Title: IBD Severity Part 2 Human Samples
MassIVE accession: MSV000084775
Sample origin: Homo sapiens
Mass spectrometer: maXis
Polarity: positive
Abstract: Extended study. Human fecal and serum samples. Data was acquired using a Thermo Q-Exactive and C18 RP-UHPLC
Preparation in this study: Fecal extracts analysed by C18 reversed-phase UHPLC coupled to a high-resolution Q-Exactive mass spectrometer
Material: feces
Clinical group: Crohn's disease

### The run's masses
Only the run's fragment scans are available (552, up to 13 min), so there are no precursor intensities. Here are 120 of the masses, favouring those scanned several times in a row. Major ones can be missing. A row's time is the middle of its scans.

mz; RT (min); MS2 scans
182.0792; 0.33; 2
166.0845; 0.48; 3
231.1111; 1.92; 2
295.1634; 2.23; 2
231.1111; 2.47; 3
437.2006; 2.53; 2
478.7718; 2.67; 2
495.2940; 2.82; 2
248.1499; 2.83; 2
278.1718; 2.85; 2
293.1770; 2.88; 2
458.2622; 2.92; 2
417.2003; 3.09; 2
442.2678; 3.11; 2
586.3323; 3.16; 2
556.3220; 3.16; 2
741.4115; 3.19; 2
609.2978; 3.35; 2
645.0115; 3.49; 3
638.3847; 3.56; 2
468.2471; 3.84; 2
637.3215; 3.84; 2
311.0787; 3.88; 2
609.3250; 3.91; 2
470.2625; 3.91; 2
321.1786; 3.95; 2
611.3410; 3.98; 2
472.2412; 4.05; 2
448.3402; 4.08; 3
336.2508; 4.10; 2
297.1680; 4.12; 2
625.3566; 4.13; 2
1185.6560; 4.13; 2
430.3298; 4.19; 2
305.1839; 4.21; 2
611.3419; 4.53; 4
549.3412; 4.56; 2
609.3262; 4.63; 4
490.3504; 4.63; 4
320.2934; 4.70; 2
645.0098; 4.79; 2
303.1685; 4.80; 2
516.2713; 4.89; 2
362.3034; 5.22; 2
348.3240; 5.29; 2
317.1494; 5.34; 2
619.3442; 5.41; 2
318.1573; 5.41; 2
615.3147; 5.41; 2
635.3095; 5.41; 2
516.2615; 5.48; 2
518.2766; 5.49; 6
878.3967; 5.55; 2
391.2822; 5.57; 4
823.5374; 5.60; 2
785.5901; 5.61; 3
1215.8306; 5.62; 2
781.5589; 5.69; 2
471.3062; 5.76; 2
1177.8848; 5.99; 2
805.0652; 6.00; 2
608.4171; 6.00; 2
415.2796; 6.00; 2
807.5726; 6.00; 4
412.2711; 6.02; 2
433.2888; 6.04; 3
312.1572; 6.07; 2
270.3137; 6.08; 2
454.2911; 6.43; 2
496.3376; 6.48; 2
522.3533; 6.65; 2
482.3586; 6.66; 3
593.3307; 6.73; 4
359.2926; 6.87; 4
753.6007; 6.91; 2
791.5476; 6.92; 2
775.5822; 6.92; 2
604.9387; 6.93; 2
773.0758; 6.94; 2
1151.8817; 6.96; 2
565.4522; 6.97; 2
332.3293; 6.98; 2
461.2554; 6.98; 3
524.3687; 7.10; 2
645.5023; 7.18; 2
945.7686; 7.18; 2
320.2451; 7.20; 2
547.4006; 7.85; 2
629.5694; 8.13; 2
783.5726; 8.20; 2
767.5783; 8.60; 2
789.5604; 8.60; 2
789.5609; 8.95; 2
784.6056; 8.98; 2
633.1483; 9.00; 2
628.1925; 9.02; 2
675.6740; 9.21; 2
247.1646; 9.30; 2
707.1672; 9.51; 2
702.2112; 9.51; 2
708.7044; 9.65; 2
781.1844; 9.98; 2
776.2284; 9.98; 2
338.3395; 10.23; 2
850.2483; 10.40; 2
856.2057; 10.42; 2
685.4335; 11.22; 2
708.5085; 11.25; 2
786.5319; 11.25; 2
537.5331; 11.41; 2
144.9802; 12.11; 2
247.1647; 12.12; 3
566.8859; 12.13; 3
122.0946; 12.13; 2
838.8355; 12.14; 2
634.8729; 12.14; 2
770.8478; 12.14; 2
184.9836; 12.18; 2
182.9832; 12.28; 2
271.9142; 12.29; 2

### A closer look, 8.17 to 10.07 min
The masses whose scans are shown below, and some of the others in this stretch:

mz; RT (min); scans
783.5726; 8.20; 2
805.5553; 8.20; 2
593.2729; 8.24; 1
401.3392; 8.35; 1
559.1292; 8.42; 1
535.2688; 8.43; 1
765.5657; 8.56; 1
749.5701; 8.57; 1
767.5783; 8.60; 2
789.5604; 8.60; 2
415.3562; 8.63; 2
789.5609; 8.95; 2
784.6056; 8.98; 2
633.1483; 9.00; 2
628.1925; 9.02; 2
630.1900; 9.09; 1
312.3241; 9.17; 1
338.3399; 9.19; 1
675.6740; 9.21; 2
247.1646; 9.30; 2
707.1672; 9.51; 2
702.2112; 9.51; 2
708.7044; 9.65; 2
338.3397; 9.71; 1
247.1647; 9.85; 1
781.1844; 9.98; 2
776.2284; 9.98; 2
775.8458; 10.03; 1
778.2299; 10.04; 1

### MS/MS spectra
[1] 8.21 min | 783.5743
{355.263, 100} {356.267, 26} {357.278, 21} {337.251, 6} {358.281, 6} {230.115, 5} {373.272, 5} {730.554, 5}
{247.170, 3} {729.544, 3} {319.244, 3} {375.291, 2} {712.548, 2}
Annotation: Tentative composition C48H79O8+.

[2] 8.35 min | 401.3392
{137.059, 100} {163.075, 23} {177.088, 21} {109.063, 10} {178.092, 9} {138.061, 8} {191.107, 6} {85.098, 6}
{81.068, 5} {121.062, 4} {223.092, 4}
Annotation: C27H45O2+; most likely C27H44O2 as [M+H]+. No structure assigned. This scan alone may not settle the call. Estimated probability 0.78.
Annotated peaks:
- 137.059 C8H9O2+
- 109.063 C7H9O+

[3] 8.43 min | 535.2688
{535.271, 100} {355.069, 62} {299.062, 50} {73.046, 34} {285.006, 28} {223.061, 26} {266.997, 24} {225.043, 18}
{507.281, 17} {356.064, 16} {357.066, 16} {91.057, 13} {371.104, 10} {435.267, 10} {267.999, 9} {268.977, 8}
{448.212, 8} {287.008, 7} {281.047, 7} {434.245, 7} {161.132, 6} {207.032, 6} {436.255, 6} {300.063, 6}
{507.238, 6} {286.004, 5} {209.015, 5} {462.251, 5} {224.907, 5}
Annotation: Likely siloxane background ion. Estimated probability 0.95.

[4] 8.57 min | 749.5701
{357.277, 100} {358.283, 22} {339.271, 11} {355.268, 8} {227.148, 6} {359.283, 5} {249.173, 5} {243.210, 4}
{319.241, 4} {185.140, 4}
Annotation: Tentative composition C48H77O6+. Estimated probability 0.51.
Annotated peaks:
- 358.283 C24H38O2+•
- 357.277 C24H37O2+
- 319.241 C24H31+
- 243.210 C18H27+

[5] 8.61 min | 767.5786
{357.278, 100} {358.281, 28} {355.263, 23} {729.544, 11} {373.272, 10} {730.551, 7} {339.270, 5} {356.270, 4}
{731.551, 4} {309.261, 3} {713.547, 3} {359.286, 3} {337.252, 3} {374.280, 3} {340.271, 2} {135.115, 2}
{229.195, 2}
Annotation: C48H79O7+; most likely C48H78O7 as [M+H]+. No structure assigned. Estimated probability 0.87.
Annotated peaks:
- 373.272 C24H37O3+
- 357.278 C24H37O2+
Structure candidates for C48H78O7 [M+H]+, most likely first:
- CC(CCC(=O)OC1CCC2(C)C(C1)CC(O)C1C2CCC2(C)C(C(C)CCC(=O)O)CCC12)C1CCC2C3C(O)CC4CC(O)CCC4(C)C3CCC12C 0.12
- CC(CCC(=O)OC1CCC2(C)C(CCC3C2CC(O)C2(C)C(C(C)CCC(=O)O)CCC32)C1)C1CCC2C3CCC4CC(O)CCC4(C)C3CC(O)C12C 0.08
- CC(CCC(=O)O)C1CCC2C3C(O)CC4CC(OC(=O)CCC(C)C5CCC6C7CCC8CC(O)CCC8(C)C7CC(O)C56C)CCC4(C)C3CCC12C 0.03
- CC(CCC(=O)OC1CCC2(C)C(C1)CC(O)C1C2CCC2(C)C(C(C)CCC(=O)O)CCC12)C1CCC2C3CC(O)C4CC(O)CCC4(C)C3CCC12C 0.03
- CC(CCC(=O)OC1CC2CC(O)CCC2(C)C2CCC3(C)C(C(C)CCC(=O)O)CCC3C12)C1CCC2C3C(O)CC4CC(O)CCC4(C)C3CCC12C 0.03
- none of these 0.71

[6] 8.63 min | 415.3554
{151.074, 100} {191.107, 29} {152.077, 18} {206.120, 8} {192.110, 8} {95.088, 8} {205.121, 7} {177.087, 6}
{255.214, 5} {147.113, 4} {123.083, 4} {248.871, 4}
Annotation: Candidate ion formulas, none certain: C28H47O2+ 0.16. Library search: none.

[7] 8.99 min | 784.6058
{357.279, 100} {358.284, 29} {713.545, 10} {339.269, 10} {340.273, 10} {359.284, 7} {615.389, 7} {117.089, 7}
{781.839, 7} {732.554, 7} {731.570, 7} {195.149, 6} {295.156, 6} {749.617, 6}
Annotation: Ion formula C48H82NO7+; adduct and structure open. This ion alone may not settle the call.

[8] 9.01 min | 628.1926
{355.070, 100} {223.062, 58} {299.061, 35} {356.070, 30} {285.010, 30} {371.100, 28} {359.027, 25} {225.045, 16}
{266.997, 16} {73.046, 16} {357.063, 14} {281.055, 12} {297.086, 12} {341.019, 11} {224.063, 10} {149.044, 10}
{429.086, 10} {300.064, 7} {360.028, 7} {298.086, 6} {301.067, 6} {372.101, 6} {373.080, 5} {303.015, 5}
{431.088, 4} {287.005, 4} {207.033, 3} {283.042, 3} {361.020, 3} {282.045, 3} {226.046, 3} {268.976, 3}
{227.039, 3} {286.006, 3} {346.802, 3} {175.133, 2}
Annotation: Likely siloxane background ion. Estimated probability 0.95.

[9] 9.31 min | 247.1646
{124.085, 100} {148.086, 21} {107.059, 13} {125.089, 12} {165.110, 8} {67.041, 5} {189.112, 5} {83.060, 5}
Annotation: Tentative composition C12H19N6+. Estimated probability 0.74.
Annotated peaks:
- 189.112 C10H13N4+ (C2H6N2 lost)
- 148.086 C8H10N3+ (C4H9N3 lost)
- 124.085 C6H10N3+ (C6H9N3 lost)
- 107.059 C6H7N2+ (C6H12N4 lost)
- 83.060 C4H7N2+ (C8H12N4 lost)

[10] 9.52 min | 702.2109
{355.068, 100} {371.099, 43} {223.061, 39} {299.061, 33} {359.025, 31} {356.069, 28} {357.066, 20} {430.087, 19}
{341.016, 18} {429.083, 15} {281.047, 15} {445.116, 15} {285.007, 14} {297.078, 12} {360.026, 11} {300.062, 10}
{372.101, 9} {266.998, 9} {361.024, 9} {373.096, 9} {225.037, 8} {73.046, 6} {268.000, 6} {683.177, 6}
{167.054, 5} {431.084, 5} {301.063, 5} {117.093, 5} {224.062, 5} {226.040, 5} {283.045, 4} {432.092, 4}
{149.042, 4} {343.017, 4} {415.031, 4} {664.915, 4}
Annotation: Likely siloxane background ion. Estimated probability 0.95.

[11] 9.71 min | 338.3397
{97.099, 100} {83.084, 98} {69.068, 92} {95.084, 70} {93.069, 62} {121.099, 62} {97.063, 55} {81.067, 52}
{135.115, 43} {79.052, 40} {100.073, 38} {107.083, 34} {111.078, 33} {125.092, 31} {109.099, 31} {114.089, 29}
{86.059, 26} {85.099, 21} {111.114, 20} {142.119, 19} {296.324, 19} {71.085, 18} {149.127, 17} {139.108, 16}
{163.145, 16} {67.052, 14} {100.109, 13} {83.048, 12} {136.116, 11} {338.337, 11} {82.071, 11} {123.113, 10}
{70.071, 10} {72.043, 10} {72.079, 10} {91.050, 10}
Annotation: C22H44NO+; most likely C22H43NO as [M+H]+. No structure assigned. Estimated probability 0.93.
Annotated peaks:
- 338.337 C22H44NO+ (precursor)
- 135.115 C10H15+
- 121.099 C9H13+
- 114.089 C6H12NO+
- 97.099 C7H13+
- 97.063 C6H9O+
- 95.084 C7H11+
- 93.069 C7H9+
- 86.059 C4H8NO+
- 83.048 C5H7O+
- 72.079 C4H10N+
- 72.043 C3H6NO+
- 71.085 C5H11+
- 69.068 C5H9+
- 67.052 C5H7+

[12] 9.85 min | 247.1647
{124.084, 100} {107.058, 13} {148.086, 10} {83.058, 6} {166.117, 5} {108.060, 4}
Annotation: Tentative composition C12H19N6+. This scan alone may not settle the call. Some main peaks are unassigned, so the spectrum may be mixed.

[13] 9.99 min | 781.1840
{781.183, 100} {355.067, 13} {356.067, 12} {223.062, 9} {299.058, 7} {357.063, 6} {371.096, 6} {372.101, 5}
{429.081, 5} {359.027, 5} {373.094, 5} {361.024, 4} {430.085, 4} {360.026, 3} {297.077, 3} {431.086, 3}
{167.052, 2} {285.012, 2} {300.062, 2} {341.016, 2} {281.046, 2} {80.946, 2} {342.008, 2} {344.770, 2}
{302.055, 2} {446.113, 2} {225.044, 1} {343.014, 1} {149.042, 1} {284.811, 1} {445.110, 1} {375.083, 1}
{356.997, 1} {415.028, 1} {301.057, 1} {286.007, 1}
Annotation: Likely siloxane background ion. This scan alone may not settle the call. Estimated probability 0.93.

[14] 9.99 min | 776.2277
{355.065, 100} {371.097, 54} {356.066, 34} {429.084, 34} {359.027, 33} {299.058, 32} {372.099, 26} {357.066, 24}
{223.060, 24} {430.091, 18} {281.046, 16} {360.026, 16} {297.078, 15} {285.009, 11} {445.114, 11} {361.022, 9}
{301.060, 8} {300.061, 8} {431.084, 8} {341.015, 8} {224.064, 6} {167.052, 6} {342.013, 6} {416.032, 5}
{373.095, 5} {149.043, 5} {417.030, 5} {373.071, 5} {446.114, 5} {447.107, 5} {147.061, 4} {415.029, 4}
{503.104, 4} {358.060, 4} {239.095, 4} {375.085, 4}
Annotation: Likely siloxane background ion. Estimated probability 0.95.

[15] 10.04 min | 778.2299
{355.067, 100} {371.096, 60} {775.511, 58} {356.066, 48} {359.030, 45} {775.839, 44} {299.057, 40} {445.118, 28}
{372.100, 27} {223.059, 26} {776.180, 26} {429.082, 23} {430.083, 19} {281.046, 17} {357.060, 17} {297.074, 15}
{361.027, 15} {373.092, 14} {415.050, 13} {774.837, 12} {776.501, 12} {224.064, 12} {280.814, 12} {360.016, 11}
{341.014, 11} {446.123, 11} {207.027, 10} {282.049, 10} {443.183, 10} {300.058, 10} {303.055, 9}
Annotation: Likely siloxane background ion. Estimated probability 0.95.

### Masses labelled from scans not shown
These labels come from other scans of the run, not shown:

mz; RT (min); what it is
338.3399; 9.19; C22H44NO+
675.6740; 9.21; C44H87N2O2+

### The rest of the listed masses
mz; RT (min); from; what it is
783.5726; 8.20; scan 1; tentatively C48H79O8+
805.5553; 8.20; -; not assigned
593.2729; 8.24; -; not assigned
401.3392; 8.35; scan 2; probably C27H44O2 [M+H]+
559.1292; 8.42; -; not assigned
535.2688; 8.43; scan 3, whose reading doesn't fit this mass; not assigned
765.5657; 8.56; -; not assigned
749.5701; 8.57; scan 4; tentatively C48H77O6+
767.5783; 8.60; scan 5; probably C48H78O7 [M+H]+
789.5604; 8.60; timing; probably [M+Na]+ of the molecule that gives 767.5783 (C48H78O7)
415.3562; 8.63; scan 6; not assigned
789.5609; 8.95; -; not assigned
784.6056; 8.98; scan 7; probably C48H82NO7+
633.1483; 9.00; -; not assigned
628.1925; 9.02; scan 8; probably a siloxane background ion
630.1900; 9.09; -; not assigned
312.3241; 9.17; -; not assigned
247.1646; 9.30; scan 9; tentatively C12H19N6+
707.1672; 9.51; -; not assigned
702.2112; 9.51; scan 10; probably a siloxane background ion
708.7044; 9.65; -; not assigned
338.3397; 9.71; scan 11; probably C22H43NO [M+H]+
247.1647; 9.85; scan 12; tentatively C12H19N6+ (the spectrum may be mixed)
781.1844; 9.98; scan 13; probably a siloxane background ion
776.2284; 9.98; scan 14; probably a siloxane background ion
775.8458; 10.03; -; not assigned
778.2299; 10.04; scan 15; probably a siloxane background ion

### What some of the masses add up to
- At 8.60 min, 2 masses probably come from one molecule, C48H78O7: 767.5783 [M+H]+ and 789.5604 [M+Na]+.